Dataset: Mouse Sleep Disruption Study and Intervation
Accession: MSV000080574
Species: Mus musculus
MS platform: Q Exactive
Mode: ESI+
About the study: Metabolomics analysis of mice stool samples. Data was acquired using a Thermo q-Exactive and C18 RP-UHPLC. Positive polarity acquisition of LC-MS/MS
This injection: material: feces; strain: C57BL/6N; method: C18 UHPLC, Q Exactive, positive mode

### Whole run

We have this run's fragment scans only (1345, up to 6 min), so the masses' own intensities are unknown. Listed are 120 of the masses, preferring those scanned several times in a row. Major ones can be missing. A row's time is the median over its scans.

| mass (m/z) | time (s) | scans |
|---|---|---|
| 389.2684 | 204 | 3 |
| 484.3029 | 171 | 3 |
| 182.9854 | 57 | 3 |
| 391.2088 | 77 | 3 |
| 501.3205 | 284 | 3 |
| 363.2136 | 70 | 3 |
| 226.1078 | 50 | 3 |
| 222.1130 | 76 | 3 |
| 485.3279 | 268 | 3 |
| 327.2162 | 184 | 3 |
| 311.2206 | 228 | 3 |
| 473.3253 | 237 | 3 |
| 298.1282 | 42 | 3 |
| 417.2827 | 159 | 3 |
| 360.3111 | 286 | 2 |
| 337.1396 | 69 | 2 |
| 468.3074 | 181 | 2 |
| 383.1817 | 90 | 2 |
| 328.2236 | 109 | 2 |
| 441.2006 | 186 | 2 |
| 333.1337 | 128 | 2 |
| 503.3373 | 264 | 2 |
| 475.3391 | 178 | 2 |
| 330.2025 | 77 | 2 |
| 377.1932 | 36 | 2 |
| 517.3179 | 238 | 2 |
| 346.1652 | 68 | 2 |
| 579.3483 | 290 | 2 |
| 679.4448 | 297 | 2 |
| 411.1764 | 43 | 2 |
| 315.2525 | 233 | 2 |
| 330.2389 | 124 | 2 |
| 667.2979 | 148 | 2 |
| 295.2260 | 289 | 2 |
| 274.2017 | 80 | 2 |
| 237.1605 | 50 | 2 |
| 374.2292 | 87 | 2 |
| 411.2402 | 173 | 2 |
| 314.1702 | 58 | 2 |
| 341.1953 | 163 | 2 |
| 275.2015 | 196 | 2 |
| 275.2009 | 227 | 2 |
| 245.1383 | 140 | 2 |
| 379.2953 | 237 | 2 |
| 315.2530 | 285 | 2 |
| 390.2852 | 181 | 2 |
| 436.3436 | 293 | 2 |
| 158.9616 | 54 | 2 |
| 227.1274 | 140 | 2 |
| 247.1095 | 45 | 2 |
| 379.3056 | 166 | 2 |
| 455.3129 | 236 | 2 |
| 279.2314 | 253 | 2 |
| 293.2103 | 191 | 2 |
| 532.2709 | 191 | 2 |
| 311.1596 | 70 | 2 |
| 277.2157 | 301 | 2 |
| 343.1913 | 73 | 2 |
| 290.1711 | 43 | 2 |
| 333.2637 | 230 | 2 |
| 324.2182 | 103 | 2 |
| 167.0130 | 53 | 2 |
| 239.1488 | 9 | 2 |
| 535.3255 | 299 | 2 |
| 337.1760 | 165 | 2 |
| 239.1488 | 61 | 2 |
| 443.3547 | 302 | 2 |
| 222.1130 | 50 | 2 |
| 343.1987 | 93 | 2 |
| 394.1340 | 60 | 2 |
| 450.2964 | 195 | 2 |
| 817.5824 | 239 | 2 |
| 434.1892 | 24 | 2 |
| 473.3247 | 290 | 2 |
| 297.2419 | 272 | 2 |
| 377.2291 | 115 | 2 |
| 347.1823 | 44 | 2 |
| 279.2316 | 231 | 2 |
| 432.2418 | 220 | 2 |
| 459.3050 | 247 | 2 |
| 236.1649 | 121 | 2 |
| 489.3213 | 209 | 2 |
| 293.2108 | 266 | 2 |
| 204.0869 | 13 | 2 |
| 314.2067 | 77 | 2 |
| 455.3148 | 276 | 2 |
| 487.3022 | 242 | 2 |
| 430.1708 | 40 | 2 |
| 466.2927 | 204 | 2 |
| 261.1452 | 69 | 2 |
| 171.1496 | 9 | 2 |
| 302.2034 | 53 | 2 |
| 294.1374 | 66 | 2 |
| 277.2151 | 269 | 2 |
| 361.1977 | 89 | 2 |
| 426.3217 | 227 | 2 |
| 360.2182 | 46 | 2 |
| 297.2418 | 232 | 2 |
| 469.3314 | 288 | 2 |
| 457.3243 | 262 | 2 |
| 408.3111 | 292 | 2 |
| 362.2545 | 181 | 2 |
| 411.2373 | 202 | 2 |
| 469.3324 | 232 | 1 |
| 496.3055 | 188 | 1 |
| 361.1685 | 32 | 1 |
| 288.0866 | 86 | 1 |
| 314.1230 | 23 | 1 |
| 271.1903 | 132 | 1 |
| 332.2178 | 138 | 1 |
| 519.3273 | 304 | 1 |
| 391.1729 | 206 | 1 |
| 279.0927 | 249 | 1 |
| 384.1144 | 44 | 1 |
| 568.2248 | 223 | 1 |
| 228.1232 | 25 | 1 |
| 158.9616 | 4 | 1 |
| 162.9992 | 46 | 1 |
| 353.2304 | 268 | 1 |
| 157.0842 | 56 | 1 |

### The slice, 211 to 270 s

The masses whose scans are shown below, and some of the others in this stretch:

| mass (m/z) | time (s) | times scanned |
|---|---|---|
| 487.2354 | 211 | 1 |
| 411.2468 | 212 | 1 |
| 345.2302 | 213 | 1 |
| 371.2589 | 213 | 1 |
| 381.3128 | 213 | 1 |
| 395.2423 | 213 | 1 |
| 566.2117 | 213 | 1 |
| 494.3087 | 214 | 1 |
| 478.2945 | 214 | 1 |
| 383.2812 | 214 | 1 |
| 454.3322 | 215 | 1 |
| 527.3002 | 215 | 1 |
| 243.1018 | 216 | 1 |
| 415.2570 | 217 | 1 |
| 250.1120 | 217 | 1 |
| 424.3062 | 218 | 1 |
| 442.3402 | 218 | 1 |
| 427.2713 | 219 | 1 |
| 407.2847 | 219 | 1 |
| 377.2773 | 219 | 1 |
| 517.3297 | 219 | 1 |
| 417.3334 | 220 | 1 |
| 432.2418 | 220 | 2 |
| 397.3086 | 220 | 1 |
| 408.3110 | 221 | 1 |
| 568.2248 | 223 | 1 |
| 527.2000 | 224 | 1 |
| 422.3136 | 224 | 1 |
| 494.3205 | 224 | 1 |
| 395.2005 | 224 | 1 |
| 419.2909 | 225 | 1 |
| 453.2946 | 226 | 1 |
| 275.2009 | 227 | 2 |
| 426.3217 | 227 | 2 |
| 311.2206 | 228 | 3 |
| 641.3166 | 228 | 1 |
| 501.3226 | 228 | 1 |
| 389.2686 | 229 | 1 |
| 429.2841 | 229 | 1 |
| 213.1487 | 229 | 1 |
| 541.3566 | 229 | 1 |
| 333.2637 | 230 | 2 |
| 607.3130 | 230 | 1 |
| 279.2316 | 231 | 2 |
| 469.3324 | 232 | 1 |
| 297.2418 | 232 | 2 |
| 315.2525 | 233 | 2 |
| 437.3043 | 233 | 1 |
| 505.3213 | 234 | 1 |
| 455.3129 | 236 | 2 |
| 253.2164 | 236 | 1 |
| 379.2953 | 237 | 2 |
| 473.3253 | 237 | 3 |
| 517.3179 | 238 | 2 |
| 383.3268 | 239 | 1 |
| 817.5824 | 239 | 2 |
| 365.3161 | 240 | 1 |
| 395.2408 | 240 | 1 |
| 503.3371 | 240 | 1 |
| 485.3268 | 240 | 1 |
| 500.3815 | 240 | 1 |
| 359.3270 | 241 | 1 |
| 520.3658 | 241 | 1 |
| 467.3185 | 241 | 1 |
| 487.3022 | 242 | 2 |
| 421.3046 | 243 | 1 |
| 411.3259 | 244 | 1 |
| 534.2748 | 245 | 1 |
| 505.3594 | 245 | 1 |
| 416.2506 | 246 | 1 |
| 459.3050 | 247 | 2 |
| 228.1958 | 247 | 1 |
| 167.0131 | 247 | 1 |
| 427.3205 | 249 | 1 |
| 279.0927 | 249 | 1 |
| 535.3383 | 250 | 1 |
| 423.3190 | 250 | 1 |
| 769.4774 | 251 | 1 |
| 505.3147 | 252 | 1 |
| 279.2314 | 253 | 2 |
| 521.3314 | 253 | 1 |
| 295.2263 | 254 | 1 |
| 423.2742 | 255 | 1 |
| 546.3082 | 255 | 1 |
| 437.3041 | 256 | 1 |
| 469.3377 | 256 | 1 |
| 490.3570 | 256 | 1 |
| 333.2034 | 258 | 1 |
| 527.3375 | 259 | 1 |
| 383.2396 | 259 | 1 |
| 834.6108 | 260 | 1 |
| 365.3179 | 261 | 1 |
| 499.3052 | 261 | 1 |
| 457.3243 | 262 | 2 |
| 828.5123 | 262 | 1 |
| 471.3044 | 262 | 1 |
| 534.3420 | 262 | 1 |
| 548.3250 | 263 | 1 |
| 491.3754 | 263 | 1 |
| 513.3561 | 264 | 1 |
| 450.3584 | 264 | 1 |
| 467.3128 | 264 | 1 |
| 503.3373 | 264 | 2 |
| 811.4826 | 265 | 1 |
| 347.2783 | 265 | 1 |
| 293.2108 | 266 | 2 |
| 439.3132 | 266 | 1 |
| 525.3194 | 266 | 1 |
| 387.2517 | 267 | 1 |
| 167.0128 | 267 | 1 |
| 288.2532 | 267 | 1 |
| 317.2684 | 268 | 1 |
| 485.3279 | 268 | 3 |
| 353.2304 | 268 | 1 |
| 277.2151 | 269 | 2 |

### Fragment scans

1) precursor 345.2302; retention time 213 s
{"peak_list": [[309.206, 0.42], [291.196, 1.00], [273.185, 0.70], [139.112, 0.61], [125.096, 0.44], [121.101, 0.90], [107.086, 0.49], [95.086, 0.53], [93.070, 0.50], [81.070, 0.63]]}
Low-mass fragments fit 107.086 C8H11+, 95.086 C7H11+, 93.070 C7H9+, 81.070 C6H9+. No confident formula. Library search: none. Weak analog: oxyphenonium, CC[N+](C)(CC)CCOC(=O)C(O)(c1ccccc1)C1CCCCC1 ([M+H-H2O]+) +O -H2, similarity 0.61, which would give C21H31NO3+.

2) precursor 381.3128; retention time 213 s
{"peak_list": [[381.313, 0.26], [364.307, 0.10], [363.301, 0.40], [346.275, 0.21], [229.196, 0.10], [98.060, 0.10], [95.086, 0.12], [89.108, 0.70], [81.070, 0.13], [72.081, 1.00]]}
C22H41N2O3+; most likely C22H40N2O3 as [M+H]+. No structure assigned.
Candidates for C22H40N2O3 [M+H]+, with the chance of each: CCCCCC(O)C=CC1CCC(=O)C1CCCCC(=O)NCCCCN (in silico), p=0.11 | not listed, p=0.89
Peak formulas, by exact mass: 72.081 C4H10N+ | 81.070 C6H9+ | 89.108 C4H13N2+ | 95.086 C7H11+ | 98.060 C5H8NO+ | 346.275 C22H36NO2+ (H2O + NH3 lost) | 363.301 C22H39N2O2+ (H2O lost) | 381.313 precursor

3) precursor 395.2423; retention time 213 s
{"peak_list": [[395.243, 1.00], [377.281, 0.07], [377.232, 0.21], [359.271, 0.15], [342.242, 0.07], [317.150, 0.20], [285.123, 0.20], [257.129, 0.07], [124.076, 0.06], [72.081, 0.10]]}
Losses from the precursor: H2O to 377.232. Low-mass fragments fit 124.076 C7H10NO+, 72.081 C4H10N+. No confident formula. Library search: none.

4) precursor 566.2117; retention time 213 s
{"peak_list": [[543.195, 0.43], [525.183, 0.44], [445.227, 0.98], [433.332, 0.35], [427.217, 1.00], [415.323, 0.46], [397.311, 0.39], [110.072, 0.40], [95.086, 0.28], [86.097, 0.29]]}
Low-mass fragments fit 95.086 C7H11+, 86.097 C5H12N+. Possible markers: 86.097 (leucine or isoleucine immonium). No confident formula. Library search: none.

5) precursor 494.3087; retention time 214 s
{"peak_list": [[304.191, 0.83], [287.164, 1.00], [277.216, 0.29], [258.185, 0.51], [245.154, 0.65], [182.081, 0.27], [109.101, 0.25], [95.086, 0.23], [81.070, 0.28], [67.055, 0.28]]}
Tentative composition C27H44NO7+. A better scan would help confirm this.
Peak formulas, by exact mass: 67.055 C5H7+ | 81.070 C6H9+ | 95.086 C7H11+ | 109.101 C8H13+ | 182.081 C9H12NO3+ | 245.154 C16H21O2+ | 258.185 C17H24NO+ | 277.216 C18H29O2+ | 287.164 C18H23O3+ | 304.191 C18H26NO3+ (C9H18O4 lost)

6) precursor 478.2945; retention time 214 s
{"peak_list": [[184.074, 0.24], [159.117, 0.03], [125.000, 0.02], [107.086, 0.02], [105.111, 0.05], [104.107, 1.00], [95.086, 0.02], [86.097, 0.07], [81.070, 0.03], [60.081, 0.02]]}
C23H45NO7P+; most likely C23H44NO7P as [M+H]+. No structure assigned. Class: Glycerophospholipids.
Peak formulas, by exact mass: 86.097 C5H12N+ | 104.107 C5H14NO+ | 184.074 C5H15NO4P+

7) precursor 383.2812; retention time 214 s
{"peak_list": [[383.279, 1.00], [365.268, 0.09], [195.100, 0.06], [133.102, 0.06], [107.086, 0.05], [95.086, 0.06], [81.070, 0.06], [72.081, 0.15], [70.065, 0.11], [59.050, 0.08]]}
Low-mass fragments fit 133.102 C10H13+, 107.086 C8H11+, 95.086 C7H11+, 81.070 C6H9+, 72.081 C4H10N+, 70.065 C4H8N+, 59.050 C3H7O+. Possible markers: 70.065 (proline immonium). Candidate ion formulas, none certain: C23H35N4O+, score 0.40. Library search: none.

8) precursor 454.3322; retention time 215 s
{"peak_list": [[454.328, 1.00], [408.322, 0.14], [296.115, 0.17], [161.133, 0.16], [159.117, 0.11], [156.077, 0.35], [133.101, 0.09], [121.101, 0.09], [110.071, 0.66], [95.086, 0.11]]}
Low-mass fragments fit 161.133 C12H17+, 159.117 C12H15+, 133.101 C10H13+, 95.086 C7H11+. No confident formula. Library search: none.

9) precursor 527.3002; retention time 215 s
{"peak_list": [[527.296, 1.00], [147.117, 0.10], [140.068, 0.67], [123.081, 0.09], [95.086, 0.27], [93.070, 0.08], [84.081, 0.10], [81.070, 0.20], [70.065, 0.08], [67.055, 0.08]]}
Low-mass fragments fit 147.117 C11H15+, 123.081 C8H11O+, 95.086 C7H11+, 93.070 C7H9+, 84.081 C5H10N+, 81.070 C6H9+, 70.065 C4H8N+, 67.055 C5H7+. Possible markers: 84.081 (lysine or pipecolate immonium). No confident formula. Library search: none.

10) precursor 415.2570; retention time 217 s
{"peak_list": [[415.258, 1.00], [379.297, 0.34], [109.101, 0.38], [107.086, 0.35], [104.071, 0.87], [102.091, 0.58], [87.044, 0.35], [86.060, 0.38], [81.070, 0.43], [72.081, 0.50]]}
Tentative composition C24H35N2O4+. A better scan would help confirm this.
Peak formulas, by exact mass: 72.081 C4H10N+ | 81.070 C6H9+ | 86.060 C4H8NO+ | 87.044 C4H7O2+ | 102.091 C5H12NO+ | 104.071 C4H10NO2+ | 107.086 C8H11+ | 109.101 C8H13+ | 415.258 precursor

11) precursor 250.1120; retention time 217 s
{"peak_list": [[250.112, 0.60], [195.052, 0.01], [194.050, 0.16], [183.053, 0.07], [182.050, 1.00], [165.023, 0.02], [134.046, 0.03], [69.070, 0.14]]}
[M+H]+ of C11H15N5S; best candidate, uncertain: N-(3-methylbut-2-enyl)-2-methylsulfanyl-7H-purin-6-amine, CSc1nc(NCC=C(C)C)c2[nH]cnc2n1.
Candidates for C11H15N5S [M+H]+, with the chance of each: N-(3-methylbut-2-enyl)-2-methylsulfanyl-7H-purin-6-amine, CSc1nc(NCC=C(C)C)c2[nH]cnc2n1, p=0.62 | not listed, p=0.38
Peak formulas, by exact mass: 69.070 C5H9+ (C6H7N5S lost) | 182.050 C6H8N5S+ (C5H8 lost) | 194.050 C7H8N5S+ (C4H8 lost) | 250.112 precursor

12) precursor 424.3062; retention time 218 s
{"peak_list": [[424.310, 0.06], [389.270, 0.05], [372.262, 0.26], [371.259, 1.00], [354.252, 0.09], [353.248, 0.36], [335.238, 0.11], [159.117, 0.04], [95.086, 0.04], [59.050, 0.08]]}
[M+NH4]+ of C24H38O5; probably 3-Dehydrocholic acid, CC(CCC(=O)O)C1CCC2C3C(O)CC4CC(=O)CCC4(C)C3CC(O)C12C or a near isomer.
Candidates for C24H38O5 [M+NH4]+, with the chance of each: 3-Dehydrocholic acid, CC(CCC(=O)O)C1CCC2C3C(O)CC4CC(=O)CCC4(C)C3CC(O)C12C, p=0.39 | not listed, p=0.61
Peak formulas, by exact mass: 59.050 C3H7O+ | 95.086 C7H11+ | 335.238 C24H31O+ | 353.248 C24H33O2+ | 371.259 C24H35O3+ (2 H2O + NH3 lost) | 389.270 C24H37O4+ (H2O + NH3 lost) | 424.310 precursor

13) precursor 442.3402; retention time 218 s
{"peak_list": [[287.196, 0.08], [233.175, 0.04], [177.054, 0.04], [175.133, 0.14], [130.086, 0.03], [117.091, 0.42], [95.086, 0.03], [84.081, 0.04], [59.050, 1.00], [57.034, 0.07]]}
[M+NH4]+ of C21H44O8, probably PPG (7), CC(O)COC(C)COC(C)COC(C)COC(C)COC(C)COC(C)CO.
Candidates for C21H44O8 [M+NH4]+, with the chance of each: PPG (7), CC(O)COC(C)COC(C)COC(C)COC(C)COC(C)COC(C)CO, p=0.83 | CC(O)COCC(C)OCC(C)OCC(C)OCC(C)OCC(C)OCC(C)O, p=0.03 | not listed, p=0.14
Peak formulas, by exact mass: 57.034 C3H5O+ | 59.050 C3H7O+ | 117.091 C6H13O2+ | 175.133 C9H19O3+ | 233.175 C12H25O4+

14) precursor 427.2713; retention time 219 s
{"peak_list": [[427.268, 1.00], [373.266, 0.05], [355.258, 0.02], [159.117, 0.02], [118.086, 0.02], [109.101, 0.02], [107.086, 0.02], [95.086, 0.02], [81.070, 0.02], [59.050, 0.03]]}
Low-mass fragments fit 159.117 C12H15+, 118.086 C5H12NO2+, 109.101 C8H13+, 107.086 C8H11+, 95.086 C7H11+, 81.070 C6H9+, 59.050 C3H7O+. No confident formula. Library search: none.

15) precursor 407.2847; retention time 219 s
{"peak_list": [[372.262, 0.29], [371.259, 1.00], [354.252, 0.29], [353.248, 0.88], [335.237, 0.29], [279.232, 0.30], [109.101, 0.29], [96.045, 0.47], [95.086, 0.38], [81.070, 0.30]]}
Low-mass fragments fit 109.101 C8H13+, 96.045 C5H6NO+, 95.086 C7H11+, 81.070 C6H9+. No confident formula. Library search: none.

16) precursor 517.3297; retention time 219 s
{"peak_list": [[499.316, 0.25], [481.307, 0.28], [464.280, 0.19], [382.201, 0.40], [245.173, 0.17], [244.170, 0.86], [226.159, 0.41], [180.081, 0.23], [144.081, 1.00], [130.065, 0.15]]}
Losses from the precursor: 2 H2O to 481.307. Low-mass fragments fit 144.081 C10H10N+, 130.065 C9H8N+. No confident formula. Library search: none.

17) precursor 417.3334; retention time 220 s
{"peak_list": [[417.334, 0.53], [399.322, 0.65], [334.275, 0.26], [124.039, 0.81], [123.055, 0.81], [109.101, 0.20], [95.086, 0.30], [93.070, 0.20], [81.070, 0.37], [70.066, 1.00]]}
Losses from the precursor: H2O to 399.322. Low-mass fragments fit 124.039 C6H6NO2+, 109.101 C8H13+, 95.086 C7H11+, 93.070 C7H9+, 81.070 C6H9+, 70.066 C4H8N+. Possible markers: 70.066 (proline immonium). No confident formula. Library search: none.

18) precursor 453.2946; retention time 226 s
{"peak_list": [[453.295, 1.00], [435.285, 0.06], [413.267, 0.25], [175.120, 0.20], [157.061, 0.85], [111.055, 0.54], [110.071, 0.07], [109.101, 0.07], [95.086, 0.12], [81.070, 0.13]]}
Composition C24H41N2O6+; not identified further.
Peak formulas, by exact mass: 81.070 C6H9+ | 95.086 C7H11+ | 109.101 C8H13+ | 111.055 C5H7N2O+ | 157.061 C6H9N2O3+ | 413.267 C21H37N2O6+ (C3H4 lost) | 435.285 C24H39N2O5+ (H2O lost) | 453.295 precursor

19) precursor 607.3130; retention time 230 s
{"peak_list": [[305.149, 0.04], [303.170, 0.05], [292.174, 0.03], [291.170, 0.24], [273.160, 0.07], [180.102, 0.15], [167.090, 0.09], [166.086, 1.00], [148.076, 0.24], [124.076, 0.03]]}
Composition C33H43N4O7+; not identified further. Class: Tetrapyrroles and derivatives.
Peak formulas, by exact mass: 148.076 C9H10NO+ | 166.086 C9H12NO2+ | 180.102 C10H14NO2+ | 273.160 C16H21N2O2+ | 291.170 C16H23N2O3+ | 303.170 C17H23N2O3+ | 305.149 C16H21N2O4+

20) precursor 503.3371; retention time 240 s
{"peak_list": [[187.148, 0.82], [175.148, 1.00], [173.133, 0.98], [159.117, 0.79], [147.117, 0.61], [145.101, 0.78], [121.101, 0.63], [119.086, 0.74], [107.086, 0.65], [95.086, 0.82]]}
[M+H]+ of C30H46O6. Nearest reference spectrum ilexgeninA, CC1CCC2(C(=O)O)CCC3(C)C(=CCC4C5(C)CCC(O)C(C)(C(=O)O)C5CCC43C)C2C1(C)O; the fit is partial, so an isomer is as likely.
Peak formulas, by exact mass: 95.086 C7H11+ | 107.086 C8H11+ | 119.086 C9H11+ | 145.101 C11H13+ | 147.117 C11H15+ | 159.117 C12H15+ | 173.133 C13H17+ | 175.148 C13H19+ | 187.148 C14H19+

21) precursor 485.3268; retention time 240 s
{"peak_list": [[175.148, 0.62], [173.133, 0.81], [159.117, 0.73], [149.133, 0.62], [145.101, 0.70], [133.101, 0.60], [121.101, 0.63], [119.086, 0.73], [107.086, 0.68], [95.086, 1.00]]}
Elutes with scan 20, and the two masses fit one molecule, C30H46O6, as [M+H]+ there and [M+H-H2O]+ here. So this ion is probably C30H45O5+.
Peak formulas, by exact mass: 95.086 C7H11+ | 107.086 C8H11+ | 119.086 C9H11+ | 133.101 C10H13+ | 145.101 C11H13+ | 149.133 C11H17+ | 159.117 C12H15+ | 173.133 C13H17+ | 175.148 C13H19+

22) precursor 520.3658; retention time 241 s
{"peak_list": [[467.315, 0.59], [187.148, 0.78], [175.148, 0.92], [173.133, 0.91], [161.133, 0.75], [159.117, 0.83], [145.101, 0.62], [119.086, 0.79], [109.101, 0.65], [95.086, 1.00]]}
Composition C30H50NO6+; not identified further. Class: Prenol lipids.
Peak formulas, by exact mass: 95.086 C7H11+ | 109.101 C8H13+ | 119.086 C9H11+ | 145.101 C11H13+ | 159.117 C12H15+ | 161.133 C12H17+ | 173.133 C13H17+ | 175.148 C13H19+ | 187.148 C14H19+ | 467.315 C30H43O4+ (2 H2O + NH3 lost)

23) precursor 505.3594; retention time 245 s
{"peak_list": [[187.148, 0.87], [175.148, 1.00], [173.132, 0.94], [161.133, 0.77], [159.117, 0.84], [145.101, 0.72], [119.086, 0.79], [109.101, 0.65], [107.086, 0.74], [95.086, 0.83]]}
Low-mass fragments fit 173.132 C13H17+, 161.133 C12H17+, 159.117 C12H15+, 145.101 C11H13+, 119.086 C9H11+, 109.101 C8H13+, 107.086 C8H11+, 95.086 C7H11+. Candidate ion formulas, none certain: C24H49N4O7+, score 0.09. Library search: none.

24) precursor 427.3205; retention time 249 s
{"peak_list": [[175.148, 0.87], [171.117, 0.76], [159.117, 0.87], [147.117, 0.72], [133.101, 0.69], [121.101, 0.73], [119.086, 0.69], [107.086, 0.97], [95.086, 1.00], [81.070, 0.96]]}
Composition C28H43O3+; not identified further.
Peak formulas, by exact mass: 81.070 C6H9+ | 95.086 C7H11+ | 107.086 C8H11+ | 119.086 C9H11+ | 133.101 C10H13+ | 147.117 C11H15+ | 159.117 C12H15+ | 171.117 C13H15+ | 175.148 C13H19+

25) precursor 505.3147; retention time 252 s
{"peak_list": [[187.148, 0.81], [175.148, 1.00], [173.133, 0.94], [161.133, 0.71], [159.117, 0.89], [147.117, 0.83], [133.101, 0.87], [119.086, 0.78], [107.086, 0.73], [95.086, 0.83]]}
C29H45O7+; most likely C29H44O7 as [M+H]+. No structure assigned.
Peak formulas, by exact mass: 95.086 C7H11+ | 107.086 C8H11+ | 119.086 C9H11+ | 133.101 C10H13+ | 147.117 C11H15+ | 159.117 C12H15+ | 161.133 C12H17+ | 173.133 C13H17+ | 175.148 C13H19+ | 187.148 C14H19+

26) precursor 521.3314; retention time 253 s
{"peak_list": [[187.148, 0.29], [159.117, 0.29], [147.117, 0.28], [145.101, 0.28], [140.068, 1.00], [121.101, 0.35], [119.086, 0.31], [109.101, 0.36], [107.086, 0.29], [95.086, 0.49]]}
Low-mass fragments fit 159.117 C12H15+, 147.117 C11H15+, 145.101 C11H13+, 119.086 C9H11+, 109.101 C8H13+, 107.086 C8H11+, 95.086 C7H11+. No confident formula. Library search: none.

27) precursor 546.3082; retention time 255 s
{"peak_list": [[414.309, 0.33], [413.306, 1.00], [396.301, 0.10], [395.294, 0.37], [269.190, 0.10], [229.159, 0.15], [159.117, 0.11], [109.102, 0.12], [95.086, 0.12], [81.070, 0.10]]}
Tentative composition C27H48NO8S+.

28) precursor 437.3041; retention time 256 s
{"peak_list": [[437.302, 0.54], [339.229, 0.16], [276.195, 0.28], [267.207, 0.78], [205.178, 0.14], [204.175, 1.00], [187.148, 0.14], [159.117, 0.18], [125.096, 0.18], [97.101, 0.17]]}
Tentative composition C24H41N2O5+.
Peak formulas, by exact mass: 97.101 C7H13+ | 125.096 C8H13O+ | 159.117 C12H15+ | 187.148 C14H19+ | 204.175 C14H22N+ | 267.207 C15H27N2O2+ (C9H14O3 lost) | 276.195 C17H26NO2+ (C7H15NO3 lost) | 339.229 C18H31N2O4+ (C6H10O lost) | 437.302 precursor

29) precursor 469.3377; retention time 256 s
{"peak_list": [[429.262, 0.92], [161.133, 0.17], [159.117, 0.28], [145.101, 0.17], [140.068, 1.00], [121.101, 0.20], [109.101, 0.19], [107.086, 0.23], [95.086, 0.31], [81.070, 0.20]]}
Low-mass fragments fit 161.133 C12H17+, 159.117 C12H15+, 145.101 C11H13+, 109.101 C8H13+, 107.086 C8H11+, 95.086 C7H11+, 81.070 C6H9+. No confident formula. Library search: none.

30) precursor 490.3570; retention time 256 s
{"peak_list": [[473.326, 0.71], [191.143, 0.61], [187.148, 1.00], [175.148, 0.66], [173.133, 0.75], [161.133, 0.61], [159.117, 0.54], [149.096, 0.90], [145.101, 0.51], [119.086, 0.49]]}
Low-mass fragments fit 173.133 C13H17+, 161.133 C12H17+, 159.117 C12H15+, 149.096 C10H13O+, 145.101 C11H13+, 119.086 C9H11+. No confident formula. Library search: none.

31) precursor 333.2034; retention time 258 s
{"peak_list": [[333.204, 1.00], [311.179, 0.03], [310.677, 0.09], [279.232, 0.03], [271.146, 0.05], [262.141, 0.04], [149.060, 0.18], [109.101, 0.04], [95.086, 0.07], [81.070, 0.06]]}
C18H30NaO4+; most likely C18H30O4 as [M+Na]+. No structure assigned.
Peak formulas, by exact mass: 81.070 C6H9+ | 95.086 C7H11+ | 109.101 C8H13+ | 149.060 C9H9O2+ | 333.204 precursor

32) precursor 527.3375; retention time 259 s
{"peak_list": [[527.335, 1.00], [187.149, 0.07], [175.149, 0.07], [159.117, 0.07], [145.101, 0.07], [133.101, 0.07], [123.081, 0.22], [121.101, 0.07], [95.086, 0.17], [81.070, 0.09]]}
Low-mass fragments fit 159.117 C12H15+, 145.101 C11H13+, 133.101 C10H13+, 95.086 C7H11+, 81.070 C6H9+. No confident formula. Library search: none.

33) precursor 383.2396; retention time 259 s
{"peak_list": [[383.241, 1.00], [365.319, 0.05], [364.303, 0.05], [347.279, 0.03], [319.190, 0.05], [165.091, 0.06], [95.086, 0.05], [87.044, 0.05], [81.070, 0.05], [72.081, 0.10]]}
Tentative composition C19H36NaO6+.
Peak formulas, by exact mass: 81.070 C6H9+ | 87.044 C4H7O2+ | 95.086 C7H11+ | 165.091 C10H13O2+ | 383.241 precursor

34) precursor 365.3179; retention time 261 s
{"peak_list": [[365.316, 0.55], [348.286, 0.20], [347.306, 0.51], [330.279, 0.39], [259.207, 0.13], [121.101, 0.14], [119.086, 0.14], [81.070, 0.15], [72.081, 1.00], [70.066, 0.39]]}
A weak lead: FA 18:3;O amide of putrescine, C22H40N2O2, [M+H]+.
Peak formulas, by exact mass: 70.066 C4H8N+ | 72.081 C4H10N+ | 81.070 C6H9+ | 119.086 C9H11+ | 330.279 C22H36NO+ (H2O + NH3 lost) | 347.306 C22H39N2O+ (H2O lost) | 365.316 precursor

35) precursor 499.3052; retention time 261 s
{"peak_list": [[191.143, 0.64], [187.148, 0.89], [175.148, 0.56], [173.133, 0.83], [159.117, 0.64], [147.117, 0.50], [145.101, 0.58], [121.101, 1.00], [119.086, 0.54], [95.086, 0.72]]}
Composition C30H43O6+; not identified further. Class: Prenol lipids.
Peak formulas, by exact mass: 95.086 C7H11+ | 119.086 C9H11+ | 145.101 C11H13+ | 147.117 C11H15+ | 159.117 C12H15+ | 173.133 C13H17+ | 175.148 C13H19+ | 187.148 C14H19+ | 191.143 C13H19O+

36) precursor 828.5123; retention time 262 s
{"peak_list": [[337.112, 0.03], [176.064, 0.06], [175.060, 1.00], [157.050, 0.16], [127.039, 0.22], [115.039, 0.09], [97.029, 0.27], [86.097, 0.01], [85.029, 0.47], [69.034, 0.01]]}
C43H74NO14+; most likely C43H70O14 as [M+NH4]+. No structure assigned.
Peak formulas, by exact mass: 85.029 C4H5O2+ | 97.029 C5H5O2+ | 115.039 C5H7O3+ | 127.039 C6H7O3+ | 157.050 C7H9O4+ | 175.060 C7H11O5+

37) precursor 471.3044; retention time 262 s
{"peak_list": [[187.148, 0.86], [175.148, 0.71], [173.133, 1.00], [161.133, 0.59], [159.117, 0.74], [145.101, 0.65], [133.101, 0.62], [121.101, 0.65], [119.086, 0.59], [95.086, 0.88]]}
Candidate ion formulas, none certain: C36H39+, score 0.51; C24H43N2O7+, score 0.19. Under C36H39+: peaks explained: 187.148 C14H19+, 175.148 C13H19+, 173.133 C13H17+, 161.133 C12H17+, 159.117 C12H15+, 145.101 C11H13+, 133.101 C10H13+, 119.086 C9H11+, 95.086 C7H11+. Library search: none.

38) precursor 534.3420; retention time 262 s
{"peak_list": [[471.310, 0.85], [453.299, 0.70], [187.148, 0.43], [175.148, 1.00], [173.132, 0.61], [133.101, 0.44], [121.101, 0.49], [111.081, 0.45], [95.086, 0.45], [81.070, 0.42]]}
Tentative composition C30H48NO7+.
Peak formulas, by exact mass: 81.070 C6H9+ | 95.086 C7H11+ | 111.081 C7H11O+ | 133.101 C10H13+ | 173.132 C13H17+ | 175.148 C13H19+ | 187.148 C14H19+ | 453.299 C29H41O4+ | 471.310 C29H43O5+ (CH5NO2 lost)

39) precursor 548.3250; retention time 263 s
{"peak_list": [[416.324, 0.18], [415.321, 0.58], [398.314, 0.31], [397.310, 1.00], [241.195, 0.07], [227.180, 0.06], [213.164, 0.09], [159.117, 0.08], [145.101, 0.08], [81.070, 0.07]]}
C27H50NO8S+; most likely C27H46O8S as [M+NH4]+. No structure assigned.

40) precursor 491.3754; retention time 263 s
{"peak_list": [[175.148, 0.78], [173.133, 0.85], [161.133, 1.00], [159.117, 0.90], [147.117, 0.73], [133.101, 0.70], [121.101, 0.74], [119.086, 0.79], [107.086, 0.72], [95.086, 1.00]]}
C30H51O5+; most likely C30H50O5 as [M+H]+. No structure assigned. Class: Prenol lipids.
Peak formulas, by exact mass: 95.086 C7H11+ | 107.086 C8H11+ | 119.086 C9H11+ | 133.101 C10H13+ | 147.117 C11H15+ | 159.117 C12H15+ | 161.133 C12H17+ | 173.133 C13H17+ | 175.148 C13H19+

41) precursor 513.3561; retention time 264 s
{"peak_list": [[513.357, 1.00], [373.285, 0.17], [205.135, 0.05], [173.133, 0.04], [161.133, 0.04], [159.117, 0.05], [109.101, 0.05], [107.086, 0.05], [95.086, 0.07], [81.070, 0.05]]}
Comes out with scan 40, and the two masses fit one molecule, C30H50O5, as [M+H]+ there and [M+Na]+ here. So this ion is probably C30H50NaO5+.
Peak formulas, by exact mass: 81.070 C6H9+ | 95.086 C7H11+ | 107.086 C8H11+ | 109.101 C8H13+ | 159.117 C12H15+ | 161.133 C12H17+ | 173.133 C13H17+ | 513.357 precursor

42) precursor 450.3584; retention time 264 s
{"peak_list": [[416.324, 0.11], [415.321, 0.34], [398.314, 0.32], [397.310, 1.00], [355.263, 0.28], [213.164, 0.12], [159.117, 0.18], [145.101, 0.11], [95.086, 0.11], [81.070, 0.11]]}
C27H48NO4+; most likely C27H44O4 as [M+NH4]+. No structure assigned. Class: Steroids and steroid derivatives.
Candidates for C27H44O4 [M+NH4]+, with the chance of each: 3beta,7alpha-Dihydroxy-5-cholestenoate, CC(CCCC(C)C1CCC2C3C(O)C=C4CC(O)CCC4(C)C3CCC12C)C(=O)O, p=0.17 | CC(CCCC(C)C1CCC2C3=CCC4CC(O)CCC4(C)C3CC(O)C21C)C(=O)O (in silico), p=0.03 | not listed, p=0.80
Peak formulas, by exact mass: 81.070 C6H9+ | 95.086 C7H11+ | 145.101 C11H13+ | 159.117 C12H15+ | 213.164 C16H21+ | 355.263 C24H35O2+ | 397.310 C27H41O2+ (2 H2O + NH3 lost) | 415.321 C27H43O3+ (H2O + NH3 lost)

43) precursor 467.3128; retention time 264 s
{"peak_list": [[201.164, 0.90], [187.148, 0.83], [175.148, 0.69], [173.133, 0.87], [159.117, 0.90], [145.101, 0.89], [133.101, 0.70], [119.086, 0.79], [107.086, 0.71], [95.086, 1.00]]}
Tentative composition C30H43O4+. This ion alone may not settle the call.
Peak formulas, by exact mass: 95.086 C7H11+ | 107.086 C8H11+ | 119.086 C9H11+ | 133.101 C10H13+ | 145.101 C11H13+ | 159.117 C12H15+ | 173.133 C13H17+ | 175.148 C13H19+ | 187.148 C14H19+ | 201.164 C15H21+

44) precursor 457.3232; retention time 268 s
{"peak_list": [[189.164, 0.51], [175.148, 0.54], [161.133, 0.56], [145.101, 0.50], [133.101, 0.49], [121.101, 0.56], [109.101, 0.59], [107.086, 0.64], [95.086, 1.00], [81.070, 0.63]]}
Ion C31H41N2O+; neutral C31H40N2O, RDBE 13; structure open.
Peak formulas, by exact mass: 81.070 C6H9+ | 95.086 C7H11+ | 107.086 C8H11+ | 109.101 C8H13+ | 133.101 C10H13+ | 145.101 C11H13+ | 161.133 C12H17+ | 175.148 C13H19+ | 189.164 C14H21+

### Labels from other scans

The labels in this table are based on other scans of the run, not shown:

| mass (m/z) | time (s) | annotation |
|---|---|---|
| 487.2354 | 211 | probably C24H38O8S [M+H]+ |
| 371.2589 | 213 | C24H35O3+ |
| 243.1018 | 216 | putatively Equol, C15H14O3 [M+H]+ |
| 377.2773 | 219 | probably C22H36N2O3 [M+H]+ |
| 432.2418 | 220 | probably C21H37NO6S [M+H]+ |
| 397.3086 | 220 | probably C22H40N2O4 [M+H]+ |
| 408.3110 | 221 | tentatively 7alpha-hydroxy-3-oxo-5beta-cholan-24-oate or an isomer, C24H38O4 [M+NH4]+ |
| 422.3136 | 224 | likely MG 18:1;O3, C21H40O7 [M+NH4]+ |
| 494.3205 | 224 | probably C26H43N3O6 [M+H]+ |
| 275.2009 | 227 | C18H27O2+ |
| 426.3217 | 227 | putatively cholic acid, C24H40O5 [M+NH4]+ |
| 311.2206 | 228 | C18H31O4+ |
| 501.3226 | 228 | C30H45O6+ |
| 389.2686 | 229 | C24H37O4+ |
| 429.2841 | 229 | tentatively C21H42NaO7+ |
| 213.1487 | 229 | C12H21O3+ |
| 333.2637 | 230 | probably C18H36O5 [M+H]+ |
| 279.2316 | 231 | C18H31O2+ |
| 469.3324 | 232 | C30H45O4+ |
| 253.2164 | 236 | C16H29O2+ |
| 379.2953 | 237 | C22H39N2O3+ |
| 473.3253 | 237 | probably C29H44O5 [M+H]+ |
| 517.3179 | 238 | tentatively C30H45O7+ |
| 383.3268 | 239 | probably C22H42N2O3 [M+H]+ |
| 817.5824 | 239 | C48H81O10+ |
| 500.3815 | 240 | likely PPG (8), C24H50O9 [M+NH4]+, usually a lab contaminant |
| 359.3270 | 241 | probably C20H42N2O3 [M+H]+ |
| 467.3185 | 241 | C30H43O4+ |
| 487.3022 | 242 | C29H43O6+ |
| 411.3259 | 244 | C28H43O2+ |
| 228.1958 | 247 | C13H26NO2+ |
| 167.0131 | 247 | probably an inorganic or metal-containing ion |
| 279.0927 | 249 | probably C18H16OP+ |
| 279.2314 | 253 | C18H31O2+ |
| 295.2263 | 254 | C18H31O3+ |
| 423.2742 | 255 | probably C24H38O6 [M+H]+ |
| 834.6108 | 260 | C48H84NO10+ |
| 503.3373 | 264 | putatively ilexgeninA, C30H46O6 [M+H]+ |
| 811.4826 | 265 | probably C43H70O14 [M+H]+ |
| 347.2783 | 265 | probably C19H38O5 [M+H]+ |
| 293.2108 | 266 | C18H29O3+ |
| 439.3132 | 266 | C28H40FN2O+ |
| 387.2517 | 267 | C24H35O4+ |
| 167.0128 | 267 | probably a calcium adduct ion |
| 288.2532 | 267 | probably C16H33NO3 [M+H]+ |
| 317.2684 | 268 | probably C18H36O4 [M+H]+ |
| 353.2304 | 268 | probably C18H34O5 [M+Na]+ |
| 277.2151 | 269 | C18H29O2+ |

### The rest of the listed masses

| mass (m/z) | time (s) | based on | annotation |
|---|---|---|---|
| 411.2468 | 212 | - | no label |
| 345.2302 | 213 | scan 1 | no label |
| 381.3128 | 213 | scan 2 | probably C22H40N2O3 [M+H]+ |
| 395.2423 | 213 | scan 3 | no label |
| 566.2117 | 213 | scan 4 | no label |
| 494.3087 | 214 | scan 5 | tentatively C27H44NO7+ |
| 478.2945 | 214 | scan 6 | probably C23H44NO7P [M+H]+ |
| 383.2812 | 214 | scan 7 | no label |
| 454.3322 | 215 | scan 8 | no label |
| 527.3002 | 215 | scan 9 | no label |
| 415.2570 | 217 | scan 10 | tentatively C24H35N2O4+ |
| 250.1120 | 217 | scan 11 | tentatively N-(3-methylbut-2-enyl)-2-methylsulfanyl-7H-purin-6-amine, C11H15N5S [M+H]+ |
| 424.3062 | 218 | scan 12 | likely 3-Dehydrocholic acid or an isomer, C24H38O5 [M+NH4]+ |
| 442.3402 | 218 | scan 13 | likely PPG (7), C21H44O8 [M+NH4]+, usually a lab contaminant |
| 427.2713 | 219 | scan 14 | no label |
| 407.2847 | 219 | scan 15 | no label |
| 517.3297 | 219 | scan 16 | no label |
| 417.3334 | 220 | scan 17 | no label |
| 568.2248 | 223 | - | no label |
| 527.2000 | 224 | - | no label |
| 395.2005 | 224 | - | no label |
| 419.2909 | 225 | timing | probably [M+Na]+ of the molecule that gives 397.3086 (C22H40N2O4) |
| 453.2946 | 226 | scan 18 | C24H41N2O6+ |
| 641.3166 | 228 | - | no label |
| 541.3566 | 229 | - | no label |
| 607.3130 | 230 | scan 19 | C33H43N4O7+ |
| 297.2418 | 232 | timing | probably [M+H-2H2O]+ of the molecule that gives 333.2637 (C18H36O5) |
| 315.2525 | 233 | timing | probably [M+H-H2O]+ of the molecule that gives 333.2637 (C18H36O5) |
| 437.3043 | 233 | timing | probably [M+H-2H2O]+ of the molecule that gives 473.3253 (C29H44O5) |
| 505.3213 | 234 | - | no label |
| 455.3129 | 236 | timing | probably [M+H-H2O]+ of the molecule that gives 473.3253 (C29H44O5) |
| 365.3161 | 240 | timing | probably [M+H-H2O]+ of the molecule that gives 383.3268 (C22H42N2O3) |
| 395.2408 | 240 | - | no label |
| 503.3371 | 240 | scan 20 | tentatively ilexgeninA or an isomer, C30H46O6 [M+H]+ |
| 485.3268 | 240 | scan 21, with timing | probably [M+H-H2O]+ of the molecule that gives 503.3371 (tentatively ilexgeninA or an isomer) |
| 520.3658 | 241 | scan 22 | C30H50NO6+ |
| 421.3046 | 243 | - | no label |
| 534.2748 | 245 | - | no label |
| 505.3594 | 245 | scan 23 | no label |
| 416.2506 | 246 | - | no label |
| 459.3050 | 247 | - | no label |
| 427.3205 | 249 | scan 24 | C28H43O3+ |
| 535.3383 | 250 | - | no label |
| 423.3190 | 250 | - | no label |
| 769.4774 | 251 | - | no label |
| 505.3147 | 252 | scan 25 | probably C29H44O7 [M+H]+ |
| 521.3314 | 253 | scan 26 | no label |
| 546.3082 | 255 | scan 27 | tentatively C27H48NO8S+ |
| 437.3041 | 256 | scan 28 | tentatively C24H41N2O5+ |
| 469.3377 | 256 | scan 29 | no label |
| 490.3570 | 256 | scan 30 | no label |
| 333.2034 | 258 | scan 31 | probably C18H30O4 [M+Na]+ |
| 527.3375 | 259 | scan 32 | no label |
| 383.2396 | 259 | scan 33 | tentatively C19H36NaO6+ |
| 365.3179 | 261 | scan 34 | tentatively FA 18:3;O amide of putrescine, C22H40N2O2 [M+H]+ |
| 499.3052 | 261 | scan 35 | C30H43O6+ |
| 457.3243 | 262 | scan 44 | C31H41N2O+ |
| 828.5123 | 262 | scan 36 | probably C43H70O14 [M+NH4]+ |
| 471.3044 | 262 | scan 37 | no label |
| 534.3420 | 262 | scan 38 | tentatively C30H48NO7+ |
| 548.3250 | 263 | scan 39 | probably C27H46O8S [M+NH4]+ |
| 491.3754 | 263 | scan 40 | probably C30H50O5 [M+H]+ |
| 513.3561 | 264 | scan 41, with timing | probably [M+Na]+ of the molecule that gives 491.3754 (C30H50O5) |
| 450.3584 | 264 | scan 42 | probably C27H44O4 [M+NH4]+ |
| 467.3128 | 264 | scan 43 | tentatively C30H43O4+ |
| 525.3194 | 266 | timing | probably [M+Na]+ of the molecule that gives 503.3373 (putatively ilexgeninA) |
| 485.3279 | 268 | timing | probably [M+H-H2O]+ of the molecule that gives 503.3373 (putatively ilexgeninA) |

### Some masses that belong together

- At 220 s, 2 masses probably come from one molecule, C22H40N2O4: 397.3086 [M+H]+ and 419.2909 [M+Na]+.
- At 230 s, 3 masses probably come from one molecule, C18H36O5: 333.2637 [M+H]+, 315.2525 [M+H-H2O]+ and 297.2418 [M+H-2H2O]+.
- At 237 s, 3 masses probably come from one molecule, C29H44O5: 473.3253 [M+H]+, 455.3129 [M+H-H2O]+ and 437.3043 [M+H-2H2O]+.
- At 239 s, 2 masses probably come from one molecule, C22H42N2O3: 383.3268 [M+H]+ and 365.3161 [M+H-H2O]+.
- At 240 s, 2 masses probably come from one molecule, tentatively ilexgeninA or an isomer (C30H46O6): 503.3371 [M+H]+ and 485.3268 [M+H-H2O]+.
- At 263 s, 2 masses probably come from one molecule, C30H50O5: 491.3754 [M+H]+ and 513.3561 [M+Na]+.
- At 264 s, 3 masses probably come from one molecule, putatively ilexgeninA (C30H46O6): 503.3373 [M+H]+, 525.3194 [M+Na]+ and 485.3279 [M+H-H2O]+.